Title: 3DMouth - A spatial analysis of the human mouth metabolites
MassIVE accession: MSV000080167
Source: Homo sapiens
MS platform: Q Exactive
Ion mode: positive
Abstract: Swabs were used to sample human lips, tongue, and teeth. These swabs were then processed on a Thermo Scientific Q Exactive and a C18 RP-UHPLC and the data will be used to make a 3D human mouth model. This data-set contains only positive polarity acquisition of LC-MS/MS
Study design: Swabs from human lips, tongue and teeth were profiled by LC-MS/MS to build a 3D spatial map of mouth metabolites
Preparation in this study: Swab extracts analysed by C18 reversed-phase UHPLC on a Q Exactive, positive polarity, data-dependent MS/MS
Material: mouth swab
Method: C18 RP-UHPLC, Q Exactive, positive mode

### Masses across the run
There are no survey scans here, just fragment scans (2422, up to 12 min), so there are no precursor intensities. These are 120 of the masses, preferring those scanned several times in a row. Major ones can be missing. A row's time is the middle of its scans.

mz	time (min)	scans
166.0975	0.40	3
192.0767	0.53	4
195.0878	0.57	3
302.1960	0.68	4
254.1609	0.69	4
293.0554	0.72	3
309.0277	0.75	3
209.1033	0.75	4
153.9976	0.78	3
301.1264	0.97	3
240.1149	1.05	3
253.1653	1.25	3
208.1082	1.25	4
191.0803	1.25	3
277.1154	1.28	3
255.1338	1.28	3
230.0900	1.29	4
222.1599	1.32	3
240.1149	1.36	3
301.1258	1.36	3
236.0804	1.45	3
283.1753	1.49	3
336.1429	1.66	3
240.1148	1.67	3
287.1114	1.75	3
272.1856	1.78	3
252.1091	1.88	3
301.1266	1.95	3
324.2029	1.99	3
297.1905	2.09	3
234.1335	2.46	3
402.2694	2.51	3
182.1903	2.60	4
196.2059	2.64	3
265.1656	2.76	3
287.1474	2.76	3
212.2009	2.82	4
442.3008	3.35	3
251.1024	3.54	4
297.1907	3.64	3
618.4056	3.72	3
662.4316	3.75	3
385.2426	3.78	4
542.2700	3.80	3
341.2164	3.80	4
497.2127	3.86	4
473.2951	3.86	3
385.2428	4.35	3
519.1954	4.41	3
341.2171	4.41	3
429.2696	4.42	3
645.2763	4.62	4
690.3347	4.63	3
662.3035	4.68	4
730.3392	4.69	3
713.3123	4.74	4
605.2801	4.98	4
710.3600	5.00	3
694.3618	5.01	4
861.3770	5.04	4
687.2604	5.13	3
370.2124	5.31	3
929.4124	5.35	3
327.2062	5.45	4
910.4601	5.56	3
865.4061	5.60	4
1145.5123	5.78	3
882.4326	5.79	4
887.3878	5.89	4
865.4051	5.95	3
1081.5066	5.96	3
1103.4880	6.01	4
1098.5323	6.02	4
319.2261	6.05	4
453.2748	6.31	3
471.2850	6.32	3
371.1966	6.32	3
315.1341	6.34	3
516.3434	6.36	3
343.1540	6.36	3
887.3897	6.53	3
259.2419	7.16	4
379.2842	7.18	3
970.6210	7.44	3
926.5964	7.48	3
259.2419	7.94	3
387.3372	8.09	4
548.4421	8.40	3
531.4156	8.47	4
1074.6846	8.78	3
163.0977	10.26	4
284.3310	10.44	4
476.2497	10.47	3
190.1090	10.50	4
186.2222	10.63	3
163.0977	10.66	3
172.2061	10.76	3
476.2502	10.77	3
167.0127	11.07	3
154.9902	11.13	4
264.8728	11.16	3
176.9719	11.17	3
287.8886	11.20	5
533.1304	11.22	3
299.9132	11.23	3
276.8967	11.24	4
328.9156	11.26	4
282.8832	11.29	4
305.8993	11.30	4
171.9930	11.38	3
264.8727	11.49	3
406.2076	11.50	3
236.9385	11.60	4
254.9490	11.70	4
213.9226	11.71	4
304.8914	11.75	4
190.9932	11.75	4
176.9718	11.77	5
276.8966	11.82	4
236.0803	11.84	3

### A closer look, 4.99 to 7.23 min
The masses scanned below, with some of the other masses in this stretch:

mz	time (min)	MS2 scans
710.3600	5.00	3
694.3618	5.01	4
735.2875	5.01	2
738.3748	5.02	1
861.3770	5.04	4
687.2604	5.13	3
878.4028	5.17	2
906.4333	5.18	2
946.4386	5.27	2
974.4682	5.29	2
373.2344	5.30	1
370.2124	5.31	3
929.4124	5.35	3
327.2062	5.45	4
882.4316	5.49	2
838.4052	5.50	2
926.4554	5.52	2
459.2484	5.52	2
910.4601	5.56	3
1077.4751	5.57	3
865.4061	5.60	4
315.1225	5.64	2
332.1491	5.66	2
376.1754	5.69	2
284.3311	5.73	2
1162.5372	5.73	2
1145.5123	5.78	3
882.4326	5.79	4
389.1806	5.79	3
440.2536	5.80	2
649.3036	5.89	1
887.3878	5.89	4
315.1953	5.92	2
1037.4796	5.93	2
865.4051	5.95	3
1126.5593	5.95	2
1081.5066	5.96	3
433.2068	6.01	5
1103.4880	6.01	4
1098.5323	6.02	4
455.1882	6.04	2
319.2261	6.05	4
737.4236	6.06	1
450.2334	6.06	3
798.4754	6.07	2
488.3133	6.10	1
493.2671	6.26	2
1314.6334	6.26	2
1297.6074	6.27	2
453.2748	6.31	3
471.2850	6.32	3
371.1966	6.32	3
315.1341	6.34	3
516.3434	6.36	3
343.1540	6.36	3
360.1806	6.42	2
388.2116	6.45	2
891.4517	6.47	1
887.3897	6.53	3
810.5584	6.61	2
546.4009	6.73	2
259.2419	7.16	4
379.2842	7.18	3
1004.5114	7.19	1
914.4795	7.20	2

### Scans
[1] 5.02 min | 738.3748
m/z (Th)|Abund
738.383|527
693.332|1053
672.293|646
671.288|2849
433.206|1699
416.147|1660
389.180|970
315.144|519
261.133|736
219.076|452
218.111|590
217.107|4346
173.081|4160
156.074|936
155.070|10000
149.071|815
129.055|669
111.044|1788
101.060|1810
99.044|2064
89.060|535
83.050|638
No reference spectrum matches. No formula scored well. Low-mass fragments fit 89.060 C4H9O2+, 83.050 C5H7O+.

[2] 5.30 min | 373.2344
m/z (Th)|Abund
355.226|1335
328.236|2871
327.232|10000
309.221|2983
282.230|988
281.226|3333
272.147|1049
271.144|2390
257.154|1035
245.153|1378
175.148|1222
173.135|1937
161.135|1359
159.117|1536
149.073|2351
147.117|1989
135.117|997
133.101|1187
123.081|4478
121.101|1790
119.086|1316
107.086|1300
Tentative composition C23H33O4+.
Peaks:
107.086 C8H11+
119.086 C9H11+
121.101 C9H13+
123.081 C8H11O+
133.101 C10H13+
135.117 C10H15+
147.117 C11H15+
159.117 C12H15+
175.148 C13H19+
245.153 C16H21O2+
257.154 C17H21O2+
281.226 C21H29+
309.221 C22H29O+
327.232 C22H31O2+
355.226 C23H31O3+

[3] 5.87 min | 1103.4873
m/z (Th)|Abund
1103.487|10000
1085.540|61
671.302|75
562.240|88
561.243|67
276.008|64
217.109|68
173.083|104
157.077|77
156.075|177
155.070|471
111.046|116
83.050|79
Tentative composition C52H79O25+. A better scan would help confirm this.

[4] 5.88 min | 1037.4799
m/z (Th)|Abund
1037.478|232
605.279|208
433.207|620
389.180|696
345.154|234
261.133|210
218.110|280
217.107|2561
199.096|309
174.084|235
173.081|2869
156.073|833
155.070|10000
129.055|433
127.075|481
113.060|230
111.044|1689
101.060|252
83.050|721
Tentative composition C48H77O24+.
Peaks:
83.050 C5H7O+
111.044 C6H7O2+
127.075 C7H11O2+
129.055 C6H9O3+
173.081 C8H13O4+
217.107 C10H17O5+
389.180 C18H29O9+
433.207 C20H33O10+
1037.478 precursor

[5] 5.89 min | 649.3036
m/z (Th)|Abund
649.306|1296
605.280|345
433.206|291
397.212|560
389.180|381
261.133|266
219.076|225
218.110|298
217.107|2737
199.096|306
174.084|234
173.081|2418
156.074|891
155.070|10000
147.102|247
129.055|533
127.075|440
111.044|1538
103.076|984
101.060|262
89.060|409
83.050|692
Tentative composition C30H49O15+.
Possible structures for C30H48O15 [M+H]+ (probability):
O=C1CCCCC(=O)OCCOCCOC(=O)CCCCC(=O)OCCOCCOC(=O)CCCCC(=O)OCCOCCO1 (in silico): 22%
none of these: 78%
Peaks:
83.050 C5H7O+
89.060 C4H9O2+
103.076 C5H11O2+
111.044 C6H7O2+
127.075 C7H11O2+
129.055 C6H9O3+
173.081 C8H13O4+
217.107 C10H17O5+
649.306 precursor

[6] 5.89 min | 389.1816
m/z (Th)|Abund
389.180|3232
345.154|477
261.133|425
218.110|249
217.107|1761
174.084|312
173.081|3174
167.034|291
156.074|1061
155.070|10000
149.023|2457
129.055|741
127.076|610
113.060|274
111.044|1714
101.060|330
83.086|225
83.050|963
[M+H]+ of C18H28O9; best candidate, uncertain: 1,4,7,14,17-pentaoxacyclotricosane-8,13,18,23-tetrone, O=C1CCCCC(=O)OCCOC(=O)CCCCC(=O)OCCOCCO1.
Possible structures for C18H28O9 [M+H]+ (probability):
1,4,7,14,17-pentaoxacyclotricosane-8,13,18,23-tetrone, O=C1CCCCC(=O)OCCOC(=O)CCCCC(=O)OCCOCCO1: 65%
none of these: 35%
Peaks:
83.050 C5H7O+
111.044 C6H7O2+
127.076 C7H11O2+
129.055 C6H9O3+
149.023 C8H5O3+
173.081 C8H13O4+
217.107 C10H17O5+
261.133 C12H21O6+
345.154 C16H25O8+
389.180 precursor

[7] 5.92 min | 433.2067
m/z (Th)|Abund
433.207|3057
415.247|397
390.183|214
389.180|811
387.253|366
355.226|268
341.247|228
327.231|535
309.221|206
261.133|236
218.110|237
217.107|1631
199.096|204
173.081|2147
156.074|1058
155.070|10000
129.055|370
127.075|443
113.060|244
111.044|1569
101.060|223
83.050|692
[M+H]+ of C20H32O10; best candidate, uncertain: 1,4,7,14,17,20-hexaoxacyclohexacosane-8,13,21,26-tetrone, O=C1CCCCC(=O)OCCOCCOC(=O)CCCCC(=O)OCCOCCO1.
Possible structures for C20H32O10 [M+H]+ (probability):
1,4,7,14,17,20-hexaoxacyclohexacosane-8,13,21,26-tetrone, O=C1CCCCC(=O)OCCOCCOC(=O)CCCCC(=O)OCCOCCO1: 66%
none of these: 34%
Peaks:
83.050 C5H7O+
111.044 C6H7O2+
127.075 C7H11O2+
173.081 C8H13O4+
217.107 C10H17O5+
389.180 C18H29O9+
433.207 precursor

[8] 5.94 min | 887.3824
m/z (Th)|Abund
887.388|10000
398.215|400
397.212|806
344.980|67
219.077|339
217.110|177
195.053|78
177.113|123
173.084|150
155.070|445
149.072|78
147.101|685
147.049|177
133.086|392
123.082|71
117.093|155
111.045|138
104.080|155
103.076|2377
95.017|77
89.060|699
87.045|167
Likely formula C40H64O20 ([M+Na]+, ion C40H64NaO20+). Another ion of the same compound would help confirm this.
Peaks:
87.045 C4H7O2+
89.060 C4H9O2+
103.076 C5H11O2+
111.045 C6H7O2+
133.086 C6H13O3+
147.101 C7H15O3+
177.113 C8H17O4+
887.388 precursor

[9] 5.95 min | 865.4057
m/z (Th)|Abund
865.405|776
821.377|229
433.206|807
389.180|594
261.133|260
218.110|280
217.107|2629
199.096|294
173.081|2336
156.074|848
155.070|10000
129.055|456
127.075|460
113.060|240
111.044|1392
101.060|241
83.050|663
Appears at about the same time as scan 8, and together they fit one molecule, C40H64O20, as [M+Na]+ there and [M+H]+ here. The ion is then C40H65O20+.
Peaks:
83.050 C5H7O+
111.044 C6H7O2+
127.075 C7H11O2+
129.055 C6H9O3+
173.081 C8H13O4+
217.107 C10H17O5+
389.180 C18H29O9+
433.206 C20H33O10+
865.405 precursor

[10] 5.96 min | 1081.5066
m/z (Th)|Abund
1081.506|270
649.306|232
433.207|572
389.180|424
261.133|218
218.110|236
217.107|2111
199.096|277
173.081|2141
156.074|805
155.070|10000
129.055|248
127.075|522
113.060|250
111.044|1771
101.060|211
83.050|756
Tentative composition C50H81O25+.
Peaks:
83.050 C5H7O+
111.044 C6H7O2+
127.075 C7H11O2+
173.081 C8H13O4+
217.107 C10H17O5+
389.180 C18H29O9+
433.207 C20H33O10+
1081.506 precursor

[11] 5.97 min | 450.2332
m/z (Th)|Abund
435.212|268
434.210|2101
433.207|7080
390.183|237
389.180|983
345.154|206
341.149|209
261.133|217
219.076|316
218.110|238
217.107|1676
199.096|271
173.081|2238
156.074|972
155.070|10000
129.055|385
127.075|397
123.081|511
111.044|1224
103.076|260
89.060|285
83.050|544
[M+NH4]+ of C20H32O10, probably 1,4,7,14,17,20-hexaoxacyclohexacosane-8,13,21,26-tetrone, O=C1CCCCC(=O)OCCOCCOC(=O)CCCCC(=O)OCCOCCO1.
Possible structures for C20H32O10 [M+NH4]+ (probability):
1,4,7,14,17,20-hexaoxacyclohexacosane-8,13,21,26-tetrone, O=C1CCCCC(=O)OCCOCCOC(=O)CCCCC(=O)OCCOCCO1: 74%
none of these: 26%
Peaks:
83.050 C5H7O+
111.044 C6H7O2+
123.081 C8H11O+
173.081 C8H13O4+
217.107 C10H17O5+
389.180 C18H29O9+
433.207 C20H33O10+

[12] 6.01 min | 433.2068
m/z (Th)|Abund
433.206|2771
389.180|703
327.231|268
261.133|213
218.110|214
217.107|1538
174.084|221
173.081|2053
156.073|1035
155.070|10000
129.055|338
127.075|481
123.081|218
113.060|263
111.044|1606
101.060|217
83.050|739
[M+H]+ of C20H32O10; best candidate, uncertain: 1,4,7,14,17,20-hexaoxacyclohexacosane-8,13,21,26-tetrone, O=C1CCCCC(=O)OCCOCCOC(=O)CCCCC(=O)OCCOCCO1.
Possible structures for C20H32O10 [M+H]+ (probability):
1,4,7,14,17,20-hexaoxacyclohexacosane-8,13,21,26-tetrone, O=C1CCCCC(=O)OCCOCCOC(=O)CCCCC(=O)OCCOCCO1: 67%
none of these: 33%
Peaks:
83.050 C5H7O+
111.044 C6H7O2+
127.075 C7H11O2+
173.081 C8H13O4+
217.107 C10H17O5+
389.180 C18H29O9+
433.206 precursor

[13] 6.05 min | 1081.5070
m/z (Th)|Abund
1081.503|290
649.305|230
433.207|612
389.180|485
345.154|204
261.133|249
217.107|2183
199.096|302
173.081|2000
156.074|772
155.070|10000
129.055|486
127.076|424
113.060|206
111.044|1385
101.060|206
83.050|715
Tentative composition C50H81O25+.
Peaks:
83.050 C5H7O+
111.044 C6H7O2+
127.076 C7H11O2+
129.055 C6H9O3+
173.081 C8H13O4+
217.107 C10H17O5+
389.180 C18H29O9+
433.207 C20H33O10+
1081.503 precursor

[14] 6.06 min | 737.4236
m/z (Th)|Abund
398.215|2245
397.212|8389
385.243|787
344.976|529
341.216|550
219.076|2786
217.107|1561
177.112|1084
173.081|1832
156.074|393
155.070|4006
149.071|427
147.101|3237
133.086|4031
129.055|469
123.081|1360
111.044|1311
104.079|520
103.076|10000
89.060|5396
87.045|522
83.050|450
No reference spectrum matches. No formula scored well. Low-mass fragments fit 89.060 C4H9O2+, 87.045 C4H7O2+. Commonly read as 89.060 (polyethylene glycol unit), though other structures fit.

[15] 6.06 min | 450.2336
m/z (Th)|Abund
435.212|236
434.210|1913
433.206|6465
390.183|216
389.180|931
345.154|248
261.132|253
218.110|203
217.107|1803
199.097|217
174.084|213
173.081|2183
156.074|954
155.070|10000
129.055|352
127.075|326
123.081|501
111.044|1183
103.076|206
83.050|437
[M+NH4]+ of C20H32O10, probably 1,4,7,14,17,20-hexaoxacyclohexacosane-8,13,21,26-tetrone, O=C1CCCCC(=O)OCCOCCOC(=O)CCCCC(=O)OCCOCCO1.
Possible structures for C20H32O10 [M+NH4]+ (probability):
1,4,7,14,17,20-hexaoxacyclohexacosane-8,13,21,26-tetrone, O=C1CCCCC(=O)OCCOCCOC(=O)CCCCC(=O)OCCOCCO1: 74%
none of these: 26%
Peaks:
83.050 C5H7O+
111.044 C6H7O2+
123.081 C8H11O+
173.081 C8H13O4+
217.107 C10H17O5+
389.180 C18H29O9+
433.206 C20H33O10+

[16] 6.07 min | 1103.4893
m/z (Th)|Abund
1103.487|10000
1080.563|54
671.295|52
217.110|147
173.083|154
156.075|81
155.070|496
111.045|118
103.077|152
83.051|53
Tentative composition C52H79O25+. A better scan would help confirm this.
Possible structures for C52H78O25 [M+H]+ (probability):
COCC1OC(OC2C(COCc3ccccc3)OC(C)C(OC)C2OC)C(OC)C(OC)C1OC1OC(CO)C(OC2OC(CO)C(OC3OC4COC(c5ccccc5)OC4C(O)C3O)C(O)C2O)C(OC)C1OC: 11%
none of these: 89%
Peaks:
111.045 C6H7O2+
1103.487 precursor

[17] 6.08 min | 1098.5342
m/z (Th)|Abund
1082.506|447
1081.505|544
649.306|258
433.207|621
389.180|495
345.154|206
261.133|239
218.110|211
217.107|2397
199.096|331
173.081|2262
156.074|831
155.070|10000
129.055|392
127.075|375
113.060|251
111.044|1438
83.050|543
Likely formula C50H80O25 ([M+NH4]+, ion C50H84NO25+).
Peaks:
83.050 C5H7O+
111.044 C6H7O2+
173.081 C8H13O4+
217.107 C10H17O5+
389.180 C18H29O9+
433.207 C20H33O10+
1081.505 C50H81O25+
1082.506 C49H80NO25+

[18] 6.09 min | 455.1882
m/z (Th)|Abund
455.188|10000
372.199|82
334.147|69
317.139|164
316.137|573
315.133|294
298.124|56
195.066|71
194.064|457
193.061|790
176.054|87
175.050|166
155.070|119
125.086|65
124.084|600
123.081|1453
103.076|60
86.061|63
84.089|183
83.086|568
Composition C20H32NaO10+; not identified further. Another ion of the same compound would help confirm this.

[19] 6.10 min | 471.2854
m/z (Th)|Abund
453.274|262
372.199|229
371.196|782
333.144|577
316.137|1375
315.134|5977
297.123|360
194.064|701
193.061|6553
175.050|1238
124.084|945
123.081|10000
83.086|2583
Tentative composition C27H39N2O5+.
Peaks:
83.086 C6H11+
123.081 C8H11O+
175.050 C9H7N2O2+
193.061 C9H9N2O3+
315.134 C17H19N2O4+
333.144 C17H21N2O5+
371.196 C21H27N2O4+

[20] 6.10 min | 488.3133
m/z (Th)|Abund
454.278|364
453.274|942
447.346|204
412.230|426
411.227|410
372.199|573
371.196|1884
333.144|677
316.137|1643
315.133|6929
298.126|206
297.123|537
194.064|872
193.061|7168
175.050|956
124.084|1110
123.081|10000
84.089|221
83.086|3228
Likely formula C27H38N2O5 ([M+NH4]+, ion C27H42N3O5+).
Peaks:
83.086 C6H11+
123.081 C8H11O+
175.050 C9H7N2O2+
193.061 C9H9N2O3+
315.133 C17H19N2O4+
333.144 C17H21N2O5+
371.196 C21H27N2O4+
411.227 C24H31N2O4+
453.274 C27H37N2O4+

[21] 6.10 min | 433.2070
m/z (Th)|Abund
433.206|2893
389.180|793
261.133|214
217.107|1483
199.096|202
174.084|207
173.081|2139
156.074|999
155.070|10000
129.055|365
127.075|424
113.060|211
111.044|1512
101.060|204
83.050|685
[M+H]+ of C20H32O10; best candidate, uncertain: 1,4,7,14,17,20-hexaoxacyclohexacosane-8,13,21,26-tetrone, O=C1CCCCC(=O)OCCOCCOC(=O)CCCCC(=O)OCCOCCO1.
Possible structures for C20H32O10 [M+H]+ (probability):
1,4,7,14,17,20-hexaoxacyclohexacosane-8,13,21,26-tetrone, O=C1CCCCC(=O)OCCOCCOC(=O)CCCCC(=O)OCCOCCO1: 67%
none of these: 33%
Peaks:
83.050 C5H7O+
111.044 C6H7O2+
127.075 C7H11O2+
173.081 C8H13O4+
217.107 C10H17O5+
389.180 C18H29O9+
433.206 precursor

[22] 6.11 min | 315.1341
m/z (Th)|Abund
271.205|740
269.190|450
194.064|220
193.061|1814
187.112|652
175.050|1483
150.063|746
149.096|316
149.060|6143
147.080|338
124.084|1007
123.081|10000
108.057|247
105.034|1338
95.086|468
Likely formula C17H18N2O4 ([M+H]+, ion C17H19N2O4+).
Peaks:
95.086 C7H11+
105.034 C7H5O+
123.081 C8H11O+
149.060 C9H9O2+
175.050 C9H7N2O2+
187.112 C13H15O+
193.061 C9H9N2O3+

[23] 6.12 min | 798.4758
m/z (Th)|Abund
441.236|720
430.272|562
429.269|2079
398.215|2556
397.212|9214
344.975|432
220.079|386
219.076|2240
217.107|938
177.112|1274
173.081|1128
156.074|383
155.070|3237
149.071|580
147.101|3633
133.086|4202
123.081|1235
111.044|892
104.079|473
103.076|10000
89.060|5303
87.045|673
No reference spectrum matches. No formula scored well. Low-mass fragments fit 89.060 C4H9O2+, 87.045 C4H7O2+. Commonly read as 89.060 (polyethylene glycol unit), though other structures fit.

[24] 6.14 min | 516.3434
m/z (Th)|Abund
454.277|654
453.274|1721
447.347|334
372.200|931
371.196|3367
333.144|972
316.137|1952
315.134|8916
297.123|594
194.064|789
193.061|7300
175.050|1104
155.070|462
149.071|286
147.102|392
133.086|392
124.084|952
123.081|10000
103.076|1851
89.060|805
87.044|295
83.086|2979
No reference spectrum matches. Formula candidates: C29H46N3O5+, score 0.15. Low-mass fragments fit 89.060 C4H9O2+, 83.086 C6H11+.

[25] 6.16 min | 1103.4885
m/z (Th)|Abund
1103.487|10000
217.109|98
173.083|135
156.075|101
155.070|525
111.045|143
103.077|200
Elutes with scan 17, and together they fit one molecule, C50H80O25, as [M+NH4]+ there and [M+Na]+ here. Without that clue: Tentative composition C52H79O25+. A better scan would help confirm this.
Possible structures for C52H78O25 [M+H]+ (probability):
COCC1OC(OC2C(COCc3ccccc3)OC(C)C(OC)C2OC)C(OC)C(OC)C1OC1OC(CO)C(OC2OC(CO)C(OC3OC4COC(c5ccccc5)OC4C(O)C3O)C(O)C2O)C(OC)C1OC: 11%
none of these: 89%
Peaks:
217.109 C10H17O5+
1103.487 precursor

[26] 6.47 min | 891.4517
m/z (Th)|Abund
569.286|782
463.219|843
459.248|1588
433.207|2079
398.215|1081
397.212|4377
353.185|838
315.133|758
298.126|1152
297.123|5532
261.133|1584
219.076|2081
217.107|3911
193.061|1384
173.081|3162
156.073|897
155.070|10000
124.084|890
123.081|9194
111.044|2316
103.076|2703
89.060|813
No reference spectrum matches. No formula scored well. Low-mass fragments fit 89.060 C4H9O2+.

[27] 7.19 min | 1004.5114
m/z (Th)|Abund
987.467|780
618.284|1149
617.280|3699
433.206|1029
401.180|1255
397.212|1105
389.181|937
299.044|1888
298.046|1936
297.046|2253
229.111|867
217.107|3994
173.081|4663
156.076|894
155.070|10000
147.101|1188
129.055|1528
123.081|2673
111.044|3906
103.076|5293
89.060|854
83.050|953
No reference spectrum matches. No formula scored well. Low-mass fragments fit 89.060 C4H9O2+, 83.050 C5H7O+.

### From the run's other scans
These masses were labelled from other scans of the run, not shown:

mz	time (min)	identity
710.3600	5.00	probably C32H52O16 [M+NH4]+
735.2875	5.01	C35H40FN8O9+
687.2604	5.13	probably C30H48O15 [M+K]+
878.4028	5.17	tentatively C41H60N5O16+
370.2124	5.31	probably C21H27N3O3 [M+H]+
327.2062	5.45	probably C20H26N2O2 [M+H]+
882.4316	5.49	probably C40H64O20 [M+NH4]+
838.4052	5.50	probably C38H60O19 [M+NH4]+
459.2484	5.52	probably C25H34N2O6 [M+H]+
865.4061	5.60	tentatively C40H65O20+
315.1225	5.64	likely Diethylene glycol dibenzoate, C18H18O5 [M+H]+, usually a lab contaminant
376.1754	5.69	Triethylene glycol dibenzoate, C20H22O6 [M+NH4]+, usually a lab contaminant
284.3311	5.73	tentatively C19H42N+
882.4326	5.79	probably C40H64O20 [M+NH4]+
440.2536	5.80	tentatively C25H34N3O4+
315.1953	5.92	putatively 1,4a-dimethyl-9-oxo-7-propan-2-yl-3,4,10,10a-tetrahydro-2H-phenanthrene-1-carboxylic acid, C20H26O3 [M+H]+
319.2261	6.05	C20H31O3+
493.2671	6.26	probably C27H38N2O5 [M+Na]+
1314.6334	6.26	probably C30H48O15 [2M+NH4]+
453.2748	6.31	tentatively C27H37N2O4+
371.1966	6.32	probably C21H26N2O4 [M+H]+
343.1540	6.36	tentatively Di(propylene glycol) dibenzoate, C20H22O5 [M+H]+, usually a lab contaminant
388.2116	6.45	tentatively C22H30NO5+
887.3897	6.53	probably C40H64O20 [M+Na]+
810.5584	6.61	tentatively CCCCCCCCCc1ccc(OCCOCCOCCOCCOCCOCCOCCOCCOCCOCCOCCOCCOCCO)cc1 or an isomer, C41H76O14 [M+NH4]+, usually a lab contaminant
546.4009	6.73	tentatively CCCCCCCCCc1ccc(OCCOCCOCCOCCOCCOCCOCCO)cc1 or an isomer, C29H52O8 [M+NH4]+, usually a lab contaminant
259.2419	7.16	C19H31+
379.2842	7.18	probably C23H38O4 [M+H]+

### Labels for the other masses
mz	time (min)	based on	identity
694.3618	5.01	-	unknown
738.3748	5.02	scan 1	unknown
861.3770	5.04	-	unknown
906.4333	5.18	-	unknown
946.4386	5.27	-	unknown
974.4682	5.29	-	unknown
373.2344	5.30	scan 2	tentatively C23H33O4+
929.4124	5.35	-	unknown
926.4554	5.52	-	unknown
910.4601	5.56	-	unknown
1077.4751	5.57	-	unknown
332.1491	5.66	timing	probably [M+NH4]+ of the molecule that gives 315.1225 (likely Diethylene glycol dibenzoate), usually a lab contaminant
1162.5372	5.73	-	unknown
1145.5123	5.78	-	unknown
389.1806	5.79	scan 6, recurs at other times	tentatively 1,4,7,14,17-pentaoxacyclotricosane-8,13,18,23-tetrone, C18H28O9 [M+H]+, usually a lab contaminant (perhaps background, or a peak's tail)
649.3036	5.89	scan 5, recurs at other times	tentatively C30H49O15+ (perhaps background, or a peak's tail)
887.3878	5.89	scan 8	probably C40H64O20 [M+Na]+
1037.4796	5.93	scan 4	tentatively C48H77O24+
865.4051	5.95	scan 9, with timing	probably [M+H]+ of the molecule that gives 887.3878 (C40H64O20)
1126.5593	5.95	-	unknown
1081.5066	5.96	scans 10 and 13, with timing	probably [M+H]+ of the molecule that gives 1098.5323 (C50H80O25)
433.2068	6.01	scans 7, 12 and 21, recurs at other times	tentatively 1,4,7,14,17,20-hexaoxacyclohexacosane-8,13,21,26-tetrone, C20H32O10 [M+H]+, usually a lab contaminant (perhaps background, or a peak's tail)
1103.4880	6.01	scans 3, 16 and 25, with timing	tentatively C52H79O25+, though it may just be [M+Na]+ of the molecule that gives 1098.5323 (C50H80O25)
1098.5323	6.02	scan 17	probably C50H80O25 [M+NH4]+
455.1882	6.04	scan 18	probably C20H32NaO10+
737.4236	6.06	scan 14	unknown
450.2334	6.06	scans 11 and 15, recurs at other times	likely 1,4,7,14,17,20-hexaoxacyclohexacosane-8,13,21,26-tetrone, C20H32O10 [M+NH4]+, usually a lab contaminant (perhaps background, or a peak's tail)
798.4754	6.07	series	probably an ethoxylated polymer, one of a series with steps of C2H4O
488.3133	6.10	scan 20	probably C27H38N2O5 [M+NH4]+
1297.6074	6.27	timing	probably [2M+H]+ of the molecule that gives 1314.6334 (C30H48O15)
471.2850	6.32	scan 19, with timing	probably [M+H]+ of the molecule that gives 493.2671 (C27H38N2O5)
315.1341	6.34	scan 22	probably C17H18N2O4 [M+H]+
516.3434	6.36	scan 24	unknown
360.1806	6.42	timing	probably [M+NH4]+ of the molecule that gives 343.1540 (tentatively Di(propylene glycol) dibenzoate), usually a lab contaminant
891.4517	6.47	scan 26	unknown
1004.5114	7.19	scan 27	unknown
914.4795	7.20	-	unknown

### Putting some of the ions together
- At 5.64 min, 2 masses probably come from one molecule, likely Diethylene glycol dibenzoate (C18H18O5), usually a lab contaminant: 315.1225 [M+H]+ and 332.1491 [M+NH4]+.
- At 5.89 min, 2 masses probably come from one molecule, C40H64O20: 887.3878 [M+Na]+ and 865.4051 [M+H]+.
- At 6.02 min, 2 masses probably come from one molecule, C50H80O25: 1098.5323 [M+NH4]+ and 1081.5066 [M+H]+.
- At 6.26 min, 2 masses probably come from one molecule, C27H38N2O5: 493.2671 [M+Na]+ and 471.2850 [M+H]+.
- At 6.26 min, 2 masses probably come from one molecule, C30H48O15: 1314.6334 [2M+NH4]+ and 1297.6074 [2M+H]+.
- At 6.36 min, 2 masses probably come from one molecule, tentatively Di(propylene glycol) dibenzoate (C20H22O5), usually a lab contaminant: 343.1540 [M+H]+ and 360.1806 [M+NH4]+.